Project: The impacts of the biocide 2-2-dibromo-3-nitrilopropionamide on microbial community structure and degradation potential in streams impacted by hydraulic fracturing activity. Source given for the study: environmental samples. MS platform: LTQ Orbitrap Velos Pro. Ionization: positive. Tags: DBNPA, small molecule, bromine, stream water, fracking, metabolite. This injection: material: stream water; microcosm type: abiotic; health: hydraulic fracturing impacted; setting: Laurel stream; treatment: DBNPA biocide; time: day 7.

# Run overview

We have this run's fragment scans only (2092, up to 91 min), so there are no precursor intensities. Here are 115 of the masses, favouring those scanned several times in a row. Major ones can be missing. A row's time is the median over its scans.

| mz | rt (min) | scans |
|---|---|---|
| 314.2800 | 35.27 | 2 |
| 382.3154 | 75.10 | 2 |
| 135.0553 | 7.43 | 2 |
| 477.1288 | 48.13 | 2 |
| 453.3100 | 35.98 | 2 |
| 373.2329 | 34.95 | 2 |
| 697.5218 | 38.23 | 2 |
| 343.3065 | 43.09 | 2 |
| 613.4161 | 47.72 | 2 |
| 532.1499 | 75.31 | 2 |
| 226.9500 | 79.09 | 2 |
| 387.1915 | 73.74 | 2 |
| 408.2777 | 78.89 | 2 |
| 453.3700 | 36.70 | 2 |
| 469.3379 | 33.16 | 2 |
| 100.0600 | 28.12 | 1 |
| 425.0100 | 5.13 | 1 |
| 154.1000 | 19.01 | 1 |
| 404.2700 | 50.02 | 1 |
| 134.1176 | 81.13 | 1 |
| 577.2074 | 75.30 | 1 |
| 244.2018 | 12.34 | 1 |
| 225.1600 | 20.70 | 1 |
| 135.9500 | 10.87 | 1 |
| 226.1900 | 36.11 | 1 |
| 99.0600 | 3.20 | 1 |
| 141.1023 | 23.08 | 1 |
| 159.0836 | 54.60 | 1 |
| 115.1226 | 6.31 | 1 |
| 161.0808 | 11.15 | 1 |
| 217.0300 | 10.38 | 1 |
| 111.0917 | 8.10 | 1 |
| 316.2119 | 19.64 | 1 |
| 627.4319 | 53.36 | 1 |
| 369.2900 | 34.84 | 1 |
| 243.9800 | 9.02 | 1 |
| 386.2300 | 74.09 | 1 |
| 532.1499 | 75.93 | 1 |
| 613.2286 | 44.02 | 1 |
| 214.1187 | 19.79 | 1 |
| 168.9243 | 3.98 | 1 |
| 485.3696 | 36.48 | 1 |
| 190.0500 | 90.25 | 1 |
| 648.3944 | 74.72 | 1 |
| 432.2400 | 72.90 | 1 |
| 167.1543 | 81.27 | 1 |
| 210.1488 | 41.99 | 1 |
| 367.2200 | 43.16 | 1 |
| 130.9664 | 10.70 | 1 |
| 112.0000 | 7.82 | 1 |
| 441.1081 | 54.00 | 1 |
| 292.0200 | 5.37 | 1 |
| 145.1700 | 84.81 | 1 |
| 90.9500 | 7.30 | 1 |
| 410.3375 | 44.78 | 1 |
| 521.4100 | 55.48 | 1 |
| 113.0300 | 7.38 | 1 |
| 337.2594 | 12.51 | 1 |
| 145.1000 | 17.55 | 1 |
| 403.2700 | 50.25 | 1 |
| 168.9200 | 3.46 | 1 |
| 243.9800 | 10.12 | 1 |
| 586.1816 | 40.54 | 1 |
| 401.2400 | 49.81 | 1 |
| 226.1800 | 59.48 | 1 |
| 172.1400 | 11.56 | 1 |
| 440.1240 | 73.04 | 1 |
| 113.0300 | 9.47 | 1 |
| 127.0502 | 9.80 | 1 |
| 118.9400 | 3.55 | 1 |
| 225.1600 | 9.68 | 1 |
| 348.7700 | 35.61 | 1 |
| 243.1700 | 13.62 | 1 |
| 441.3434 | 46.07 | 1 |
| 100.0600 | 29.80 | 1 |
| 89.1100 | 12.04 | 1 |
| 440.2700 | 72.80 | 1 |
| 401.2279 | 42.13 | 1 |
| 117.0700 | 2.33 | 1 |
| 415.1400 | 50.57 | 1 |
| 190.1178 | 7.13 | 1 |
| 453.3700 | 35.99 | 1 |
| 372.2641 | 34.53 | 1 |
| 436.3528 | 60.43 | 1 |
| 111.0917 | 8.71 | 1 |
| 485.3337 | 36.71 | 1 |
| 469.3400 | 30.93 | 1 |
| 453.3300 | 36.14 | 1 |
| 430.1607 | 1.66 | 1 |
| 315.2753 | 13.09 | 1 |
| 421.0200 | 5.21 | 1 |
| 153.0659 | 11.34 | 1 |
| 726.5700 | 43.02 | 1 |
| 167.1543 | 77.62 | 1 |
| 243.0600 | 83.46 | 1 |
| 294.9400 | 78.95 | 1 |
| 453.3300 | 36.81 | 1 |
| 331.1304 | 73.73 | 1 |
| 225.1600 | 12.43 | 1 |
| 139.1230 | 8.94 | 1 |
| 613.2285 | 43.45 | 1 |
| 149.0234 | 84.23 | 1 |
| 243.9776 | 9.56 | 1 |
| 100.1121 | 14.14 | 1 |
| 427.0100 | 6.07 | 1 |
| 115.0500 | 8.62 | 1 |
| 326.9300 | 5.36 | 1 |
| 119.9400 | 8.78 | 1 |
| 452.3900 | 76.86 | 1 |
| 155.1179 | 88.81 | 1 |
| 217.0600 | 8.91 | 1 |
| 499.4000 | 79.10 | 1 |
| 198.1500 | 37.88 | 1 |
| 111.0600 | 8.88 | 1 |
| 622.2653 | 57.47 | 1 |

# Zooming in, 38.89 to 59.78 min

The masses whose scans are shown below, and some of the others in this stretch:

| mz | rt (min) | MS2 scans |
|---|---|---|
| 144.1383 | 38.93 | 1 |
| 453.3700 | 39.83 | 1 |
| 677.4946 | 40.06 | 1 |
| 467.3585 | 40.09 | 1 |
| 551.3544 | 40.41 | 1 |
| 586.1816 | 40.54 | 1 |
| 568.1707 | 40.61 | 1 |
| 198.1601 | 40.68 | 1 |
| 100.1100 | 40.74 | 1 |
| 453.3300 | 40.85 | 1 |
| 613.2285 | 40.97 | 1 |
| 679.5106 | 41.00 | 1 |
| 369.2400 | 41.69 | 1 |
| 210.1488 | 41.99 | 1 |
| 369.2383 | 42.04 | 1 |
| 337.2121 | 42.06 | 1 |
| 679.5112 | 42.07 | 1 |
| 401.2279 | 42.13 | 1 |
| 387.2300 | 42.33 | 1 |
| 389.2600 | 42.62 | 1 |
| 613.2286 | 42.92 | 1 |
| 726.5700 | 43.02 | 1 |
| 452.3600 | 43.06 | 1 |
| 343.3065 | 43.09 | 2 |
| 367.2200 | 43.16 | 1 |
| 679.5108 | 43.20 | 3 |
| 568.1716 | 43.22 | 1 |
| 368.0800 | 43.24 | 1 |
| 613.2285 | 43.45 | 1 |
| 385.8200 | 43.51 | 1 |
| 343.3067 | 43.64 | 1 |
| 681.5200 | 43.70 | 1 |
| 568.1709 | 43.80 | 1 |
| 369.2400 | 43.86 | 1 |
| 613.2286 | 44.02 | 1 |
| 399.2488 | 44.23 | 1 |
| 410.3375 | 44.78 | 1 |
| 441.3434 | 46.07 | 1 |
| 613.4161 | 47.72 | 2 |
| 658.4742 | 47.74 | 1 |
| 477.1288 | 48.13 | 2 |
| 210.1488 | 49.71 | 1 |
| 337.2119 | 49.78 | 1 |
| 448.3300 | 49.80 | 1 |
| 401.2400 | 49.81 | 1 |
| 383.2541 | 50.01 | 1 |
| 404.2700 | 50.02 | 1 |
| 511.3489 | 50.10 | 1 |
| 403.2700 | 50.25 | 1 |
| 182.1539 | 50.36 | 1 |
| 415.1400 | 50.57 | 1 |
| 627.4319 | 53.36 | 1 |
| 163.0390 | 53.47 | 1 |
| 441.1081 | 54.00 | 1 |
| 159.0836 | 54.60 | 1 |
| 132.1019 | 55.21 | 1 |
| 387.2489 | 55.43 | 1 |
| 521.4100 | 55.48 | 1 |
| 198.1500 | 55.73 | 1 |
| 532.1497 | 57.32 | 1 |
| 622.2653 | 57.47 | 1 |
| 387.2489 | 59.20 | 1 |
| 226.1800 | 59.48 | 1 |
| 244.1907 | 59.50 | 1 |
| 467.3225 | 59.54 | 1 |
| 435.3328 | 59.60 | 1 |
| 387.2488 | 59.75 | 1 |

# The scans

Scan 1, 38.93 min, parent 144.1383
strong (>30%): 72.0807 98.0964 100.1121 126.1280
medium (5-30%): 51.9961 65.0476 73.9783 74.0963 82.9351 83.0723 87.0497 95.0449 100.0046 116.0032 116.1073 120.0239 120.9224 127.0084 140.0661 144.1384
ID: Likely formula C8H17NO ([M+H]+, ion C8H18NO+).
Chance of each structure for C8H17NO [M+H]+: 3-(diethylamino)butan-2-one, CCN(CC)C(C)C(C)=O: 0.13; none of these: 0.87
Annotated peaks: m/z 144.1384 precursor; m/z 126.1280 C8H16N+ (loss of H2O); m/z 116.1073 C6H14NO+ (loss of C2H4); m/z 100.1121 C6H14N+ (loss of C2H4O); m/z 98.0964 C6H12N+ (loss of C2H6O); m/z 74.0963 C4H12N+ (loss of C4H6O); m/z 72.0807 C4H10N+ (loss of C4H8O)

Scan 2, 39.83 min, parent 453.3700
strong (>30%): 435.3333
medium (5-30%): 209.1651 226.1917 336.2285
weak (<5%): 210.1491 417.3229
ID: Formula candidates: C26H49N2O4+, score 0.17.

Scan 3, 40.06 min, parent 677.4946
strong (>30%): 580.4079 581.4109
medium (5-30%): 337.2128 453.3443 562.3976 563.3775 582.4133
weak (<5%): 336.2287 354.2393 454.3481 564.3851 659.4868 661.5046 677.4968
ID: Formula candidates: C35H69N2O10+, score 0.65. Top candidate: [M+H]+ of C35H68N2O10. If C35H69N2O10+: peaks explained: 580.4079 C29H58NO10+, 563.3775 C29H55O10+, 453.3443 C23H49O8+, 337.2128 C18H29N2O4+.

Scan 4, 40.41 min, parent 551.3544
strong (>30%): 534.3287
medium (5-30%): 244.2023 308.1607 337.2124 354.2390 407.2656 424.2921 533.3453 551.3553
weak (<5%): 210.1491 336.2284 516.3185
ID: Ion formula probably C27H47N6O6+.
Annotated peaks: m/z 551.3553 precursor; m/z 534.3287 C27H44N5O6+ (loss of NH3); m/z 533.3453 C27H45N6O5+ (loss of H2O); m/z 424.2921 C21H38N5O4+; m/z 407.2656 C21H35N4O4+; m/z 354.2390 C18H32N3O4+; m/z 337.2124 C18H29N2O4+; m/z 308.1607 C15H22N3O4+; m/z 244.2023 C12H26N3O2+

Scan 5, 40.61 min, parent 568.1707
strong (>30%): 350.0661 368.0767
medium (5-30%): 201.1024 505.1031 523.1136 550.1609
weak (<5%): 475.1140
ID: Formula candidates: C31H26N3O8+, score 0.22. Mass differences fit H2O to 550.1609, C2H7N to 523.1136.

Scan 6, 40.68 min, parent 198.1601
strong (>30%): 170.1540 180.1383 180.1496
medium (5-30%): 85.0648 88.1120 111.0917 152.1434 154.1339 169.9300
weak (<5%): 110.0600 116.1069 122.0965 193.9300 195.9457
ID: Ion formula C10H20N3O+; adduct and structure open.

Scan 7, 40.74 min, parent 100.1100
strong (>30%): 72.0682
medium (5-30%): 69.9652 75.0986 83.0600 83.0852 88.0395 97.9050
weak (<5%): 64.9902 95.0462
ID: Small ions: 83.0852 C6H11+.

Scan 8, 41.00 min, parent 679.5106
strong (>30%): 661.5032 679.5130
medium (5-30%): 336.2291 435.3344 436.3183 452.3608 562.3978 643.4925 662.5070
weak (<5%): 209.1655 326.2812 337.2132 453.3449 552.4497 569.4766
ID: [M+H]+ of C36H66N6O6; best candidate, uncertain: O=C1CCCCC(=O)NCCCCCCNC(=O)CCCCC(=O)NCCCCCCNC(=O)CCCCC(=O)NCCCCCCN1.
Chance of each structure for C36H66N6O6 [M+H]+: O=C1CCCCC(=O)NCCCCCCNC(=O)CCCCC(=O)NCCCCCCNC(=O)CCCCC(=O)NCCCCCCN1: 0.64; none of these: 0.36
Annotated peaks: m/z 679.5130 precursor; m/z 661.5032 C36H65N6O5+ (loss of H2O); m/z 643.4925 C36H63N6O4+ (loss of 2 H2O); m/z 562.3978 C30H52N5O5+; m/z 453.3449 C24H45N4O4+; m/z 452.3608 C24H46N5O3+; m/z 436.3183 C24H42N3O4+; m/z 435.3344 C24H43N4O3+; m/z 336.2291 C18H30N3O3+; m/z 326.2812 C18H36N3O2+

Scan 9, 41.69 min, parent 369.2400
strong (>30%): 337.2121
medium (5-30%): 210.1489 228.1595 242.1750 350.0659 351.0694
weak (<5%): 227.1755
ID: Ion formula probably C19H33N2O5+.
Annotated peaks: m/z 337.2121 C18H29N2O4+ (loss of CH4O); m/z 242.1750 C13H24NO3+; m/z 228.1595 C12H22NO3+; m/z 227.1755 C12H23N2O2+; m/z 210.1489 C12H20NO2+

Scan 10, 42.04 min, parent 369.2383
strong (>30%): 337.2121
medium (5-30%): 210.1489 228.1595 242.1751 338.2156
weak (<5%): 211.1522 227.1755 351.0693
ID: Likely formula C19H32N2O5 ([M+H]+, ion C19H33N2O5+).
Annotated peaks: m/z 337.2121 C18H29N2O4+ (loss of CH4O); m/z 242.1751 C13H24NO3+; m/z 228.1595 C12H22NO3+; m/z 227.1755 C12H23N2O2+; m/z 210.1489 C12H20NO2+

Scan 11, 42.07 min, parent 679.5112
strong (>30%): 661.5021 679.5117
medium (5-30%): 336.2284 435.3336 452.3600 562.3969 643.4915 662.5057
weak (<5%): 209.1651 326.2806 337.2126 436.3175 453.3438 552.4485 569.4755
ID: [M+H]+ of C36H66N6O6; best candidate, uncertain: O=C1CCCCC(=O)NCCCCCCNC(=O)CCCCC(=O)NCCCCCCNC(=O)CCCCC(=O)NCCCCCCN1.
Chance of each structure for C36H66N6O6 [M+H]+: O=C1CCCCC(=O)NCCCCCCNC(=O)CCCCC(=O)NCCCCCCNC(=O)CCCCC(=O)NCCCCCCN1: 0.64; none of these: 0.36
Annotated peaks: m/z 679.5117 precursor; m/z 661.5021 C36H65N6O5+ (loss of H2O); m/z 643.4915 C36H63N6O4+ (loss of 2 H2O); m/z 562.3969 C30H52N5O5+; m/z 453.3438 C24H45N4O4+; m/z 452.3600 C24H46N5O3+; m/z 436.3175 C24H42N3O4+; m/z 435.3336 C24H43N4O3+; m/z 336.2284 C18H30N3O3+; m/z 326.2806 C18H36N3O2+

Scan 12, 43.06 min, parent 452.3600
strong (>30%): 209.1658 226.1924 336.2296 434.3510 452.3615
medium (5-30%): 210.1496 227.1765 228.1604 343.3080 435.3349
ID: Likely formula C24H45N5O3 ([M+H]+, ion C24H46N5O3+).
Annotated peaks: m/z 452.3615 precursor; m/z 435.3349 C24H43N4O3+ (loss of NH3); m/z 434.3510 C24H44N5O2+ (loss of H2O); m/z 343.3080 C18H39N4O2+; m/z 336.2296 C18H30N3O3+; m/z 228.1604 C12H22NO3+; m/z 227.1765 C12H23N2O2+; m/z 226.1924 C12H24N3O+; m/z 210.1496 C12H20NO2+; m/z 209.1658 C12H21N2O+

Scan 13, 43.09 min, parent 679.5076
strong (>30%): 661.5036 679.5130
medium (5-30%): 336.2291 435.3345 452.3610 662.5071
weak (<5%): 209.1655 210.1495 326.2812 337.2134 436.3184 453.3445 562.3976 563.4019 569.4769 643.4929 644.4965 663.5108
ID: [M+H]+ of C36H66N6O6; best candidate, uncertain: O=C1CCCCC(=O)NCCCCCCNC(=O)CCCCC(=O)NCCCCCCNC(=O)CCCCC(=O)NCCCCCCN1.
Chance of each structure for C36H66N6O6 [M+H]+: O=C1CCCCC(=O)NCCCCCCNC(=O)CCCCC(=O)NCCCCCCNC(=O)CCCCC(=O)NCCCCCCN1: 0.63; none of these: 0.37
Annotated peaks: m/z 679.5130 precursor; m/z 661.5036 C36H65N6O5+ (loss of H2O); m/z 643.4929 C36H63N6O4+ (loss of 2 H2O); m/z 562.3976 C30H52N5O5+; m/z 453.3445 C24H45N4O4+; m/z 452.3610 C24H46N5O3+; m/z 436.3184 C24H42N3O4+; m/z 435.3345 C24H43N4O3+; m/z 336.2291 C18H30N3O3+; m/z 326.2812 C18H36N3O2+; m/z 209.1655 C12H21N2O+

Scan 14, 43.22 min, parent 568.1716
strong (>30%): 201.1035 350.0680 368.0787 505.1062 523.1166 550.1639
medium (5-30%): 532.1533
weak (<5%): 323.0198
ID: Formula candidates: C29H31NO9P+, score 0.72; C31H26N3O8+, score 0.21. Top candidate: [M+H]+ of C29H30NO9P. If C29H31NO9P+: assigned product ions: 550.1639 C29H29NO8P+, 532.1533 C29H27NO7P+, 523.1166 C27H24O9P+, 505.1062 C27H22O8P+, 350.0680 C19H12NO6+. Mass differences fit H2O to 550.1639, C2H7N to 523.1166.

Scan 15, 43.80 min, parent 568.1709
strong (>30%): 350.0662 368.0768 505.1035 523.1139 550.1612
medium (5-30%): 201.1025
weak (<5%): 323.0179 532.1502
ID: Formula candidates: C31H26N3O8+, score 0.26. Mass differences fit H2O to 550.1612, C2H7N to 523.1139.

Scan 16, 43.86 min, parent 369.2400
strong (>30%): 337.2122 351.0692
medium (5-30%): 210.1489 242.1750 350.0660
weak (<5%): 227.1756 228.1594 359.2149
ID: Ion formula probably C19H33N2O5+. Some main peaks are unassigned, so the spectrum may be mixed.

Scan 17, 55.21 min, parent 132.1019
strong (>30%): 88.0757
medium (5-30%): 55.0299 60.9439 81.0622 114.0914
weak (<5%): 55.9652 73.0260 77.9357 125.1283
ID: Likely formula C6H13NO2 ([M+H]+, ion C6H14NO2+).
Annotated peaks: m/z 114.0914 C6H12NO+ (loss of H2O); m/z 88.0757 C4H10NO+ (loss of C2H4O)

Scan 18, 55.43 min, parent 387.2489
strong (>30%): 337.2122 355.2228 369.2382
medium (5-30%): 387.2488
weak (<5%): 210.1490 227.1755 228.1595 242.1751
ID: Likely formula C19H34N2O6 ([M+H]+, ion C19H35N2O6+).
Chance of each structure for C19H34N2O6 [M+H]+: COC(=O)CCCCC(=O)NCCCCCCNC(=O)CCCCC(=O)O (in silico): 0.14; none of these: 0.86
Annotated peaks: m/z 387.2488 precursor; m/z 369.2382 C19H33N2O5+ (loss of H2O); m/z 355.2228 C18H31N2O5+ (loss of CH4O); m/z 337.2122 C18H29N2O4+; m/z 227.1755 C12H23N2O2+

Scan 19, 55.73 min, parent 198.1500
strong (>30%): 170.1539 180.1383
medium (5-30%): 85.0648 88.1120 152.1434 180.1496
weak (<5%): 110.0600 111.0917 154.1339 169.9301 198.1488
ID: Ion formula C11H20NO2+; adduct and structure open.
Annotated peaks: m/z 198.1488 precursor; m/z 180.1383 C11H18NO+ (loss of H2O); m/z 170.1539 C10H20NO+ (loss of CO); m/z 152.1434 C10H18N+ (loss of CH2O2); m/z 88.1120 C5H14N+; m/z 85.0648 C5H9O+

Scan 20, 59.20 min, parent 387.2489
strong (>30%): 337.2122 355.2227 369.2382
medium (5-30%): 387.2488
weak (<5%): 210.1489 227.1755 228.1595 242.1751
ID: Likely formula C19H34N2O6 ([M+H]+, ion C19H35N2O6+).
Chance of each structure for C19H34N2O6 [M+H]+: COC(=O)CCCCC(=O)NCCCCCCNC(=O)CCCCC(=O)O (in silico): 0.14; none of these: 0.86
Annotated peaks: m/z 387.2488 precursor; m/z 369.2382 C19H33N2O5+ (loss of H2O); m/z 355.2227 C18H31N2O5+ (loss of CH4O); m/z 337.2122 C18H29N2O4+

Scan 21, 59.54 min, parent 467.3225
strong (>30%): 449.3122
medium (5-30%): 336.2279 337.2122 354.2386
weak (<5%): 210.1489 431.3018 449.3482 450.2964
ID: Ion formula C24H43N4O5+; adduct and structure open.
Annotated peaks: m/z 449.3122 C24H41N4O4+ (loss of H2O); m/z 354.2386 C18H32N3O4+; m/z 337.2122 C18H29N2O4+; m/z 336.2279 C18H30N3O3+

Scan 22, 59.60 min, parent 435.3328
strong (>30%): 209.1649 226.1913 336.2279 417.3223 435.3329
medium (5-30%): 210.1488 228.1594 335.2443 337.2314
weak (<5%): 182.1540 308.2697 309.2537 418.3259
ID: Ion formula C24H43N4O3+; adduct and structure open. This ion alone may not settle the call.
Annotated peaks: m/z 435.3329 precursor; m/z 417.3223 C24H41N4O2+ (loss of H2O); m/z 336.2279 C18H30N3O3+ (loss of C6H13N); m/z 335.2443 C18H31N4O2+; m/z 309.2537 C18H33N2O2+; m/z 228.1594 C12H22NO3+; m/z 226.1913 C12H24N3O+; m/z 210.1488 C12H20NO2+; m/z 209.1649 C12H21N2O+

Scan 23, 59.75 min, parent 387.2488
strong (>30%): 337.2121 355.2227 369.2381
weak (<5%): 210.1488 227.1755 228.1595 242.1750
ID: Likely formula C19H34N2O6 ([M+H]+, ion C19H35N2O6+).
Chance of each structure for C19H34N2O6 [M+H]+: COC(=O)CCCCC(=O)NCCCCCCNC(=O)CCCCC(=O)O (in silico): 0.14; none of these: 0.86
Annotated peaks: m/z 369.2381 C19H33N2O5+ (loss of H2O); m/z 355.2227 C18H31N2O5+ (loss of CH4O); m/z 337.2121 C18H29N2O4+

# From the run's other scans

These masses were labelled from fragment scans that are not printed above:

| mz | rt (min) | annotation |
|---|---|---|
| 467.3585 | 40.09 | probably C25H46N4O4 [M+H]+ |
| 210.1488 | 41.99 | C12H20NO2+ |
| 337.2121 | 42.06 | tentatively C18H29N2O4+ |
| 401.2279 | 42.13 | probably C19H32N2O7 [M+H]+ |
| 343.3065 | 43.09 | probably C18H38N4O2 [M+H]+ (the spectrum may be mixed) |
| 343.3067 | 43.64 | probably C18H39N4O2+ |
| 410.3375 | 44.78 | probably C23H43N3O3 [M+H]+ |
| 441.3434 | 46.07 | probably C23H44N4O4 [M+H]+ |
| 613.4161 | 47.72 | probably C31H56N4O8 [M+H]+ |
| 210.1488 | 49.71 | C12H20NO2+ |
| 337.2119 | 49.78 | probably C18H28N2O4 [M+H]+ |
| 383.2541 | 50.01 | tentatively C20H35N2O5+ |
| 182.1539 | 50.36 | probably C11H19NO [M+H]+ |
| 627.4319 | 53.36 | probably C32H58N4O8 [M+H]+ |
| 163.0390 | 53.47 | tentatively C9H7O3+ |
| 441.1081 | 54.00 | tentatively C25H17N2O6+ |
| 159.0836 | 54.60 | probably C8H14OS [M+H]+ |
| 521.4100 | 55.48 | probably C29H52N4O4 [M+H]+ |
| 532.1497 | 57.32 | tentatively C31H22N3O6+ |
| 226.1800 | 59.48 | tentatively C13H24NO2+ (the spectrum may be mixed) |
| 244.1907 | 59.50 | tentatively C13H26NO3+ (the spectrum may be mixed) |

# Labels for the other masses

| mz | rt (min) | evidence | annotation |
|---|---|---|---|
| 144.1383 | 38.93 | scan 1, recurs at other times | probably C8H17NO [M+H]+ (perhaps background, or a peak's tail) |
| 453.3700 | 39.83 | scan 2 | unassigned |
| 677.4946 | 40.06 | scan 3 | unassigned |
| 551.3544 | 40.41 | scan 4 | tentatively C27H47N6O6+ |
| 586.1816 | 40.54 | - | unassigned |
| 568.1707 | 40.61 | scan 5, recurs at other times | unassigned (perhaps background, or a peak's tail) |
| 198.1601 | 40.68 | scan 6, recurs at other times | probably C10H20N3O+ (perhaps background, or a peak's tail) |
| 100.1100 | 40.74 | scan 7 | unassigned |
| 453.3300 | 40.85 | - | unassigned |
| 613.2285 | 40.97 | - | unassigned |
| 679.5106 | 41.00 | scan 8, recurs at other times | tentatively O=C1CCCCC(=O)NCCCCCCNC(=O)CCCCC(=O)NCCCCCCNC(=O)CCCCC(=O)NCCCCCCN1, C36H66N6O6 [M+H]+, usually a lab contaminant (perhaps background, or a peak's tail) |
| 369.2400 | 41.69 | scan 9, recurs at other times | tentatively C19H33N2O5+ (perhaps background, or a peak's tail) |
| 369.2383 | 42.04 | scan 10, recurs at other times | probably C19H32N2O5 [M+H]+ (perhaps background, or a peak's tail) |
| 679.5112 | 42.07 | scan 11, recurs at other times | tentatively O=C1CCCCC(=O)NCCCCCCNC(=O)CCCCC(=O)NCCCCCCNC(=O)CCCCC(=O)NCCCCCCN1, C36H66N6O6 [M+H]+, usually a lab contaminant (perhaps background, or a peak's tail) |
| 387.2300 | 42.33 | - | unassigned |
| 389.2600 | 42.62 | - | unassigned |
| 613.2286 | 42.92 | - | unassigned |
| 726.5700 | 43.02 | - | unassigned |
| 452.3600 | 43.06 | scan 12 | probably C24H45N5O3 [M+H]+ |
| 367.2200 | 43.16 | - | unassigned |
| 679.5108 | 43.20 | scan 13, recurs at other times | tentatively O=C1CCCCC(=O)NCCCCCCNC(=O)CCCCC(=O)NCCCCCCNC(=O)CCCCC(=O)NCCCCCCN1, C36H66N6O6 [M+H]+, usually a lab contaminant (perhaps background, or a peak's tail) |
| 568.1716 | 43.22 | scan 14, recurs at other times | unassigned (perhaps background, or a peak's tail) |
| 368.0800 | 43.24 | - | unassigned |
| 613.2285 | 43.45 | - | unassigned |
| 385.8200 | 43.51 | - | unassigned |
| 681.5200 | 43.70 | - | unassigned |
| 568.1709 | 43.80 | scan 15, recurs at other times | unassigned (perhaps background, or a peak's tail) |
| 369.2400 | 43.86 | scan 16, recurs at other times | tentatively C19H33N2O5+ (the spectrum may be mixed) (perhaps background, or a peak's tail) |
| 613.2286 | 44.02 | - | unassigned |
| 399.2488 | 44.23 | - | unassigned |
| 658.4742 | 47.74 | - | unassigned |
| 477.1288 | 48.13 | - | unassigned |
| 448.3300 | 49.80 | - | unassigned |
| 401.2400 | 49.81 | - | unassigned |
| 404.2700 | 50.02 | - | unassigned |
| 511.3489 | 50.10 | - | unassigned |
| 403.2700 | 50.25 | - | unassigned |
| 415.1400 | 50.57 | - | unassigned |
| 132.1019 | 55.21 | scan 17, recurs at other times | probably C6H13NO2 [M+H]+ (perhaps background, or a peak's tail) |
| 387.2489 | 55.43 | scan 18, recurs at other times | probably C19H34N2O6 [M+H]+ (perhaps background, or a peak's tail) |
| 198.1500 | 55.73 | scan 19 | C11H20NO2+ |
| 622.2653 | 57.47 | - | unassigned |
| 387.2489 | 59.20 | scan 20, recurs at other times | probably C19H34N2O6 [M+H]+ (perhaps background, or a peak's tail) |
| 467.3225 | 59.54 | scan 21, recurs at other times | C24H43N4O5+ (perhaps background, or a peak's tail) |
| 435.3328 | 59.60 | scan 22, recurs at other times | probably C24H43N4O3+ (perhaps background, or a peak's tail) |
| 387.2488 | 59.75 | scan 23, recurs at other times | probably C19H34N2O6 [M+H]+ (perhaps background, or a peak's tail) |